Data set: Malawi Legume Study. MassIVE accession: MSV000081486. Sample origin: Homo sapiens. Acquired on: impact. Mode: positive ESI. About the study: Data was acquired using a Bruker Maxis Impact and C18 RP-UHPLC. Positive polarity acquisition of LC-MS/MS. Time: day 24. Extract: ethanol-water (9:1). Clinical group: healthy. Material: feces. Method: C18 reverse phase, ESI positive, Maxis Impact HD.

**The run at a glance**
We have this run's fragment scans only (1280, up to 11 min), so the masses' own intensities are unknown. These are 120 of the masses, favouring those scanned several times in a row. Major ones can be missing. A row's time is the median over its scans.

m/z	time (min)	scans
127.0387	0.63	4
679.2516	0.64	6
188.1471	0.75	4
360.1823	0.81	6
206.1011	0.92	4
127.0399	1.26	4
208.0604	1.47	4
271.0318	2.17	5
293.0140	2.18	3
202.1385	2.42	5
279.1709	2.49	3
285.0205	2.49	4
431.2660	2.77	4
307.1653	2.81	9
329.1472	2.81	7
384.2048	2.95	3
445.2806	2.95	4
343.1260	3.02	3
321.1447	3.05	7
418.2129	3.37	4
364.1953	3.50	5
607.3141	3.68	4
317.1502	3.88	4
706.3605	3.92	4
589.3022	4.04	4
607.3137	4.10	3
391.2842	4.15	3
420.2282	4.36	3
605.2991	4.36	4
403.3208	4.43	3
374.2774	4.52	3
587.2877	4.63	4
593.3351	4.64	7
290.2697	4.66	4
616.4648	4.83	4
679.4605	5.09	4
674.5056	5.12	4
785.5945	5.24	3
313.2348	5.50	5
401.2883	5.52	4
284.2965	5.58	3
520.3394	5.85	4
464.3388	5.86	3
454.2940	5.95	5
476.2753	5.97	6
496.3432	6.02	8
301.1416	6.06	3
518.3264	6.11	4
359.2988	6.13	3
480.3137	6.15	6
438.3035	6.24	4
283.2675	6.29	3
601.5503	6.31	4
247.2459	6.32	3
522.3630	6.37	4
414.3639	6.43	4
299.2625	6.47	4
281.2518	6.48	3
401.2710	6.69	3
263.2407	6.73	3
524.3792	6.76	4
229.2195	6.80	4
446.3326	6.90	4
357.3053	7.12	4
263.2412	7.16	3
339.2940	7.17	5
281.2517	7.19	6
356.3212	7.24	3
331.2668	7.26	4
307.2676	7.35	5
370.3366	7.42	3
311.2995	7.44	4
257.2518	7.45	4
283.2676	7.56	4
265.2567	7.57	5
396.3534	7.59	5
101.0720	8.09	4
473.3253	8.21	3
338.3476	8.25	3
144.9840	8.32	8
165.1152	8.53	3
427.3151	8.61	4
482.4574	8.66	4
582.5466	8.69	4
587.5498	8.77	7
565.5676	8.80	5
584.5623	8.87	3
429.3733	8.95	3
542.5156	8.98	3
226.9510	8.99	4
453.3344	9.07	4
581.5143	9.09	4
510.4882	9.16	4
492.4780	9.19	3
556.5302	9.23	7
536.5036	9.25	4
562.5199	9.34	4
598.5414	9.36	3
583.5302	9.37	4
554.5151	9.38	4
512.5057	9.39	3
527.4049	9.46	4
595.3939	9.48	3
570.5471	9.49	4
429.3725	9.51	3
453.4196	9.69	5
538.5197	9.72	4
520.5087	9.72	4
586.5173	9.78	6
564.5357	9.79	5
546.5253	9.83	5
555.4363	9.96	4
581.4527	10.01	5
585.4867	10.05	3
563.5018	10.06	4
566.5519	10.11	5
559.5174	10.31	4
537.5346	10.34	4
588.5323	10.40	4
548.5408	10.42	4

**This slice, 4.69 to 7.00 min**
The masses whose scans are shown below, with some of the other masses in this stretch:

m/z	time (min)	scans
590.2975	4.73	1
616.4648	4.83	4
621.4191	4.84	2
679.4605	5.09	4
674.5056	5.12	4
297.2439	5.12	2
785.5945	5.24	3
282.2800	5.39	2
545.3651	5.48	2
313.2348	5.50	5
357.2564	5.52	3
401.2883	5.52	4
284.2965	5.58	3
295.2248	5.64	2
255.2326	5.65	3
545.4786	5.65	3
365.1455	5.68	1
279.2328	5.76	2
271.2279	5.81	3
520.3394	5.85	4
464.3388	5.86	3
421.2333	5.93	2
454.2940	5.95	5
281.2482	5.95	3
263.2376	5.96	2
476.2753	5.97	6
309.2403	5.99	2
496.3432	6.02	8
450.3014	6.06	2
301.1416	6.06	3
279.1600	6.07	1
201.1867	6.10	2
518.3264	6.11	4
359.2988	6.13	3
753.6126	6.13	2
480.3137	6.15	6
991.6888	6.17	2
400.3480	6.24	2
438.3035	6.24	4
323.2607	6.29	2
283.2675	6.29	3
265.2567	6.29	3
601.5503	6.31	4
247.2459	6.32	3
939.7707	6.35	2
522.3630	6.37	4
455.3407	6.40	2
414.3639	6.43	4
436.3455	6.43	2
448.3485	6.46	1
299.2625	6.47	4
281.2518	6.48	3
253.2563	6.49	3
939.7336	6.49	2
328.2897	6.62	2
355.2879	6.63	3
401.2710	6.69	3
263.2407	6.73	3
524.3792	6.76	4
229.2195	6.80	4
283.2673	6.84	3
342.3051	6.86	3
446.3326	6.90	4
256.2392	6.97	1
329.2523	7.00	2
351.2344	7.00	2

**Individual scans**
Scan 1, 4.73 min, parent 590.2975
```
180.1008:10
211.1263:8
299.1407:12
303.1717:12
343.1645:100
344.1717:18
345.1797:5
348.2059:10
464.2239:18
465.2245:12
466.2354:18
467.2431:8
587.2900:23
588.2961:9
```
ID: Ion formula probably C32H40N5O6+.
Annotated peaks:
- m/z 465.2245 C28H33O6+
- m/z 344.1717 C17H22N5O3+
- m/z 343.1645 C19H23N2O4+
- m/z 303.1717 C17H23N2O3+
- m/z 299.1407 C17H19N2O3+

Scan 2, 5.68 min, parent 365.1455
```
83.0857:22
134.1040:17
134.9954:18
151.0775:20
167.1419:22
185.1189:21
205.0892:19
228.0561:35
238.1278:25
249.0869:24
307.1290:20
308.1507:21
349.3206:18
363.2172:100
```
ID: By mass alone: 83.0857 C6H11+. Formula: undetermined. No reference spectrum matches.

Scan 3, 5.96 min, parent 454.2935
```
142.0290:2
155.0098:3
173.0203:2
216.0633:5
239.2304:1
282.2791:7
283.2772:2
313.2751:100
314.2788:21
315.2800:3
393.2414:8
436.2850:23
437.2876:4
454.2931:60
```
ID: [M+H]+ of LPE 16:0, C21H44NO7P (rule-based lipid annotation).
Annotated peaks:
- m/z 454.2931 C21H45NO7P+ (precursor)
- m/z 436.2850 C21H43NO6P+ (H2O lost)
- m/z 393.2414 C19H38O6P+ (C2H7NO lost)
- m/z 313.2751 C19H37O3+
- m/z 282.2791 C18H36NO+
- m/z 216.0633 C5H15NO6P+

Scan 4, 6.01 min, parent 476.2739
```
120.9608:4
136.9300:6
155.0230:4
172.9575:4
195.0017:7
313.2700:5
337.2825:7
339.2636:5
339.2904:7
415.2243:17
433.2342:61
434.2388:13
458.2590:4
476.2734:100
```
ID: Elutes with scan 3, and the two masses fit one molecule, C21H44NO7P, as [M+H]+ there and [M+Na]+ here. A weak lead: LPE 16:0, C21H44NO7P, [M+Na]+.
Annotated peaks:
- m/z 476.2734 C21H44NNaO7P+ (precursor)
- m/z 433.2342 C19H39NaO7P+ (C2H5N lost)
- m/z 415.2243 C19H37NaO6P+ (C2H7NO lost)
- m/z 339.2636 C17H40O4P+
- m/z 195.0017 C3H9NaO6P+

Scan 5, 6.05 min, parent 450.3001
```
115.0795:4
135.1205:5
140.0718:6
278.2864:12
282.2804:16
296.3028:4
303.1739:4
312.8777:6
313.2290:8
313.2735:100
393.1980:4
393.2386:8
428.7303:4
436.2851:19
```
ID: A weak lead: LPE O-17:2, C22H44NO6P, [M+H]+. A better scan would help confirm this.
Annotated peaks:
- m/z 436.2851 C21H43NO6P+ (CH2 lost)
- m/z 393.2386 C19H38O6P+ (C3H7N lost)
- m/z 313.2735 C19H37O3+
- m/z 282.2804 C18H36NO+
- m/z 278.2864 C19H36N+
- m/z 140.0718 C7H10NO2+

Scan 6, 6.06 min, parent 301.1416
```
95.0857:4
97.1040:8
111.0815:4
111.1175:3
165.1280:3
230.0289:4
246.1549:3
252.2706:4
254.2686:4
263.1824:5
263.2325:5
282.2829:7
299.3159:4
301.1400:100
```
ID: Ion formula probably C16H22NaO4+. A better scan would help confirm this.

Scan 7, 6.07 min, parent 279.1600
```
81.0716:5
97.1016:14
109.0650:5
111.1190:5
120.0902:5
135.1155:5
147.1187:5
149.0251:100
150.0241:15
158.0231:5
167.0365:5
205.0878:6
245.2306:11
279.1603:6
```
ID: Ion formula C16H23O4+; adduct and structure open. A better scan would help confirm this. Much of the strong signal is not assigned to this ion.

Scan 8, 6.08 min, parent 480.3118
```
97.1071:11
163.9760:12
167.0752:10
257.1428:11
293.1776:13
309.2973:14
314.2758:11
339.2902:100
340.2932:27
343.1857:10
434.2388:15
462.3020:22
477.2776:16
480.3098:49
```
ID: A weak lead: LPE 18:1, C23H46NO7P, [M+H]+.
Annotated peaks:
- m/z 480.3098 C23H47NO7P+ (precursor)
- m/z 343.1857 C14H32O7P+
- m/z 339.2902 C21H39O3+

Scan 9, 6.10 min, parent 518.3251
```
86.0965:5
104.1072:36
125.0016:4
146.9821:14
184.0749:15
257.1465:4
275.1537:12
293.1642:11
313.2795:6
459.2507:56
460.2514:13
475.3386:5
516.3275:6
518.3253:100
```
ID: Probably LPC 16:0, C24H50NO7P, as [M+Na]+.
Annotated peaks:
- m/z 518.3253 C24H50NNaO7P+ (precursor)
- m/z 459.2507 C21H41NaO7P+ (C3H9N lost)
- m/z 146.9821 C2H5NaO4P+
- m/z 104.1072 C5H14NO+
- m/z 86.0965 C5H12N+

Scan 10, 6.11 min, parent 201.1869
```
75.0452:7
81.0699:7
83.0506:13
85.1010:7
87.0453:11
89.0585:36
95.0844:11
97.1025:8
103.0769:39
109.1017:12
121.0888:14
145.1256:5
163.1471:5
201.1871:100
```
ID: By mass alone: 97.1025 C7H13+, 87.0453 C4H7O2+, 75.0452 C3H7O2+. Formula: undetermined. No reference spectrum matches.

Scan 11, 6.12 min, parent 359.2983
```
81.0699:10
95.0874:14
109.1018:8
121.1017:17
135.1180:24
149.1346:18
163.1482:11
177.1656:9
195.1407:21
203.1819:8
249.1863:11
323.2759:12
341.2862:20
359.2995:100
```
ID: Neutral losses: H2O to 341.2862, 2 H2O to 323.2759. By mass alone: 135.1180 C10H15+, 121.1017 C9H13+, 109.1018 C8H13+, 81.0699 C6H9+. Formula: undetermined. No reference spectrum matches.

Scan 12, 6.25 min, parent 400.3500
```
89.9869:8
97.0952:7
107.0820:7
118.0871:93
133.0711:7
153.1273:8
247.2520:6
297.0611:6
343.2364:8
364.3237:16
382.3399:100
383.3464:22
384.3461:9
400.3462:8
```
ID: Neutral losses: H2O to 382.3399. By mass alone: 118.0871 C5H12NO2+. Formula: undetermined. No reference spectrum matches.

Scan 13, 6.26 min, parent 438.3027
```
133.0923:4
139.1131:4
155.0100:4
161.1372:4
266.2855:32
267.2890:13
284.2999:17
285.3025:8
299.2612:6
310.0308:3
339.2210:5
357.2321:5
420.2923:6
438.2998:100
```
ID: Neutral losses: H2O to 420.2923. By mass alone: 139.1131 C9H15O+. Formula: undetermined. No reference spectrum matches.

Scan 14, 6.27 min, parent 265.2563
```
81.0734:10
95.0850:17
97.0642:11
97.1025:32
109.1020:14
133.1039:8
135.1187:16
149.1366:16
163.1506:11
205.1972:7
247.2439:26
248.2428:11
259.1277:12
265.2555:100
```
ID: Formula: undetermined. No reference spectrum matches.

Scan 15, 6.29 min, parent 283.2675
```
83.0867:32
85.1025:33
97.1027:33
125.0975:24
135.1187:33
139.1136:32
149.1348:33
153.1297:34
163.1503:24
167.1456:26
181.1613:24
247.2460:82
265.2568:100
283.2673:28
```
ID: Neutral losses: H2O to 265.2568, 2 H2O to 247.2460. By mass alone: 83.0867 C6H11+. Formula: undetermined. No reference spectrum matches.

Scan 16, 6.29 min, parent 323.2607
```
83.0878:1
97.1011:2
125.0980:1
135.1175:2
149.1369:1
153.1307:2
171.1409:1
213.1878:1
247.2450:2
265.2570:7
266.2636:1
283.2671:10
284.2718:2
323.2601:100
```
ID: Ion formula probably C20H35O3+. A better scan would help confirm this.

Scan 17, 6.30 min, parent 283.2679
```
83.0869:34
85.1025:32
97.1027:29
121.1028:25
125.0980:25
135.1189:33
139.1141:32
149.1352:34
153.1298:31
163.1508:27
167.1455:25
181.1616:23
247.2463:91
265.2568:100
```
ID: Neutral losses: H2O to 265.2568, 2 H2O to 247.2463. Formula: undetermined. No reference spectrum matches.

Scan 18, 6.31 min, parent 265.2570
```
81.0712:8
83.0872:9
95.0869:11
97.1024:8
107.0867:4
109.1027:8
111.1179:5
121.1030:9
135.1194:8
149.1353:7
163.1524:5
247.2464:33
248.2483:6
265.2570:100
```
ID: Neutral losses: H2O to 247.2464. Formula: undetermined. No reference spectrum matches.

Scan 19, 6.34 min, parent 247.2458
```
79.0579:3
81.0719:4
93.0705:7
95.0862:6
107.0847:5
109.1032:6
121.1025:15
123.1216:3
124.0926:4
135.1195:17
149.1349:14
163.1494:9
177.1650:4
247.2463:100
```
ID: Formula: undetermined. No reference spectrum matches.

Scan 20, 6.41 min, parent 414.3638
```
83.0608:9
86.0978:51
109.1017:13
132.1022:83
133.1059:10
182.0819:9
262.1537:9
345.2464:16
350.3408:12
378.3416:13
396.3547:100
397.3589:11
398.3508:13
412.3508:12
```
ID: Neutral losses: H2O to 396.3547, 2 H2O to 378.3416. By mass alone: 109.1017 C8H13+, 83.0608 C4H7N2+. Formula: undetermined. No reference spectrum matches.

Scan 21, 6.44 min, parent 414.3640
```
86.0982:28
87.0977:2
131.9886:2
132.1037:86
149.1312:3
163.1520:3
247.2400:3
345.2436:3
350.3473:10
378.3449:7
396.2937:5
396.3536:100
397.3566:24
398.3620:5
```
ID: Neutral losses: H2O to 396.3536, CH2O2 + H2O to 350.3473. Formula: undetermined. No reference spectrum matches.

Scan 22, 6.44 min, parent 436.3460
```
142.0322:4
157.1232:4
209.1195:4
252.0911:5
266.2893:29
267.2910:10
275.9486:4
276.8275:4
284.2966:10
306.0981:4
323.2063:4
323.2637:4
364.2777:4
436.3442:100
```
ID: Ion formula probably C26H46NO4+. A better scan would help confirm this.

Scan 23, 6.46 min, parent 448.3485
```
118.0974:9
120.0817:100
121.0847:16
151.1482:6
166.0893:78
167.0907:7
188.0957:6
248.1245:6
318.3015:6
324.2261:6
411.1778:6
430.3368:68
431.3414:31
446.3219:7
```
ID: Neutral losses: H2O to 430.3368. By mass alone: 151.1482 C11H19+, 120.0817 C8H10N+, 118.0974 C4H12N3O+. Commonly read as 120.0817 (phenylalanine immonium), though other structures fit. Tentative formulas, best first: C24H50NO4S+, score 0.09. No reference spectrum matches.

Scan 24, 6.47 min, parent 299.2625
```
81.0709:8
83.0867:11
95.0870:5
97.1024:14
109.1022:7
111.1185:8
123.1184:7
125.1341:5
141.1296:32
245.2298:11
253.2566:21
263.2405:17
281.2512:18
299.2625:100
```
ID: Neutral losses: H2O to 281.2512, 2 H2O to 263.2405, CH2O2 to 253.2566, 3 H2O to 245.2298. By mass alone: 97.1024 C7H13+, 83.0867 C6H11+, 81.0709 C6H9+. Formula: undetermined. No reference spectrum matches.

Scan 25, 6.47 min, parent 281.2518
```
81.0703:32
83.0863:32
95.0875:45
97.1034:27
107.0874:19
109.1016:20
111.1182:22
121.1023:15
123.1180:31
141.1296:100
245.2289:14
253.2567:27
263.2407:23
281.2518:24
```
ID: Possibly a dimer of the ion at 141.1296. Neutral losses: H2O to 263.2407, CO to 253.2567. By mass alone: 81.0703 C6H9+. Formula: undetermined. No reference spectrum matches.

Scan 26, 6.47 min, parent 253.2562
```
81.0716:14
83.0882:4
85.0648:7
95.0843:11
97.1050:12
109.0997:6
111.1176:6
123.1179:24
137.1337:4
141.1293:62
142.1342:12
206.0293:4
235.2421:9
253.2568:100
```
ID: Formula: undetermined. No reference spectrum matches.

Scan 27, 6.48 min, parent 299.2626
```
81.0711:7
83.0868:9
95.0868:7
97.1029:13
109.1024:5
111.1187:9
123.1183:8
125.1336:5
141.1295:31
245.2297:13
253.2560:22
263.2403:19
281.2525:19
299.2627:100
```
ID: Neutral losses: H2O to 281.2525, 2 H2O to 263.2403, CH2O2 to 253.2560, 3 H2O to 245.2297. By mass alone: 95.0868 C7H11+, 83.0868 C6H11+, 81.0711 C6H9+. Formula: undetermined. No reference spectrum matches.

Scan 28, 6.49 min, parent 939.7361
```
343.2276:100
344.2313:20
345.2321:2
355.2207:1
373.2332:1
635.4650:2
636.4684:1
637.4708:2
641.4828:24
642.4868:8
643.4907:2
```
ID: Ion formula probably C60H100NaO6+. Another ion of the same compound would help confirm this.
Annotated peaks:
- m/z 641.4828 C40H65O6+
- m/z 343.2276 C22H31O3+

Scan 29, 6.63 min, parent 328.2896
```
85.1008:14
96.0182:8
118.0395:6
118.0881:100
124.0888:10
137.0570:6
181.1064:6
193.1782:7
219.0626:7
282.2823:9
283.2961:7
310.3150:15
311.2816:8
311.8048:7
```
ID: By mass alone: 96.0182 C3H2N3O+, 85.1008 C6H13+. Formula: undetermined. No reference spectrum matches.

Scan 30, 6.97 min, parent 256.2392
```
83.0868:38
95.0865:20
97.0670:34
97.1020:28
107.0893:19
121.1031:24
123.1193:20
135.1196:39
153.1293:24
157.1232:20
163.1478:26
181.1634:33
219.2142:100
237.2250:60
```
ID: By mass alone: 97.1020 C7H13+, 95.0865 C7H11+, 83.0868 C6H11+. Formula: undetermined. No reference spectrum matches.

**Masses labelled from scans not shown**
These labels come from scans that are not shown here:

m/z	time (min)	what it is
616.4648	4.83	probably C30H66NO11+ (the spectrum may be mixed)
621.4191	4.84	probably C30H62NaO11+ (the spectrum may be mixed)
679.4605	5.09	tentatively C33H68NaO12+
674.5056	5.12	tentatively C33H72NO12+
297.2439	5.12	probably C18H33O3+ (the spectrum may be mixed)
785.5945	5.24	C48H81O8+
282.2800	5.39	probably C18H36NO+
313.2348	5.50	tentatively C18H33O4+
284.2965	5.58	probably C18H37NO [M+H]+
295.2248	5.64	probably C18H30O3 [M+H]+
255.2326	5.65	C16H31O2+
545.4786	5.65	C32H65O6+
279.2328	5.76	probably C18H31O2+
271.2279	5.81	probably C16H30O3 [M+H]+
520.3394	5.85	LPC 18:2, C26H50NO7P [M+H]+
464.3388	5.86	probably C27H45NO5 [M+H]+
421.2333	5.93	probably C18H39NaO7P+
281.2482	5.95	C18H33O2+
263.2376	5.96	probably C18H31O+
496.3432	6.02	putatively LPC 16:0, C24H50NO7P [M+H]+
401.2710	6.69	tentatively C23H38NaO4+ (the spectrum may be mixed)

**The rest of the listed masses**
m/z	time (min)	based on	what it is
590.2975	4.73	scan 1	tentatively C32H40N5O6+
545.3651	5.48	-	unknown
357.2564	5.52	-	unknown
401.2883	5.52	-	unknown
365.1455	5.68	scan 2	unknown
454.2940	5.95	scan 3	LPE 16:0, C21H44NO7P [M+H]+
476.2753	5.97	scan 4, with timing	probably [M+Na]+ of the molecule that gives 454.2940 (LPE 16:0)
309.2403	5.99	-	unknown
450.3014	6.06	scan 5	tentatively LPE O-17:2, C22H44NO6P [M+H]+
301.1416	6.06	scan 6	tentatively C16H22NaO4+
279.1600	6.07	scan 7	probably C16H23O4+ (the spectrum may be mixed)
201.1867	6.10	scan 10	unknown
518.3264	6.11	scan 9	likely LPC 16:0, C24H50NO7P [M+Na]+
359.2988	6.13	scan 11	unknown
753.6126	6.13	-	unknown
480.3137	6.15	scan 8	tentatively LPE 18:1, C23H46NO7P [M+H]+
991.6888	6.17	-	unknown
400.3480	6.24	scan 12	unknown
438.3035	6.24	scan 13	unknown
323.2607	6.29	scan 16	tentatively C20H35O3+
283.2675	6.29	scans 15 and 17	unknown
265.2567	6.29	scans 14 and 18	unknown
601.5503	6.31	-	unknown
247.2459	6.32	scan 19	unknown
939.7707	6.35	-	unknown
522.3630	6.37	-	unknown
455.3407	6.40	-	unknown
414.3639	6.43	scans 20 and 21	unknown
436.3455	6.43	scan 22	tentatively C26H46NO4+
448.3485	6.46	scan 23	unknown
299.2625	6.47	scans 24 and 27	unknown
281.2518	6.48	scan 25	unknown
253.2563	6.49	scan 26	unknown
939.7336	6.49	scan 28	tentatively C60H100NaO6+
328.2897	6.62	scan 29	unknown
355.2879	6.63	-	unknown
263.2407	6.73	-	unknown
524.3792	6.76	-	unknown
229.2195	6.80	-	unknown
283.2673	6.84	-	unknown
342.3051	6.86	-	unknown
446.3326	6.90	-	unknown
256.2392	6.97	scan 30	unknown
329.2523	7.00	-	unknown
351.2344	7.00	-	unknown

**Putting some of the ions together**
- At 5.95 min, 2 masses probably come from one molecule, LPE 16:0 (C21H44NO7P): 454.2940 [M+H]+ and 476.2753 [M+Na]+.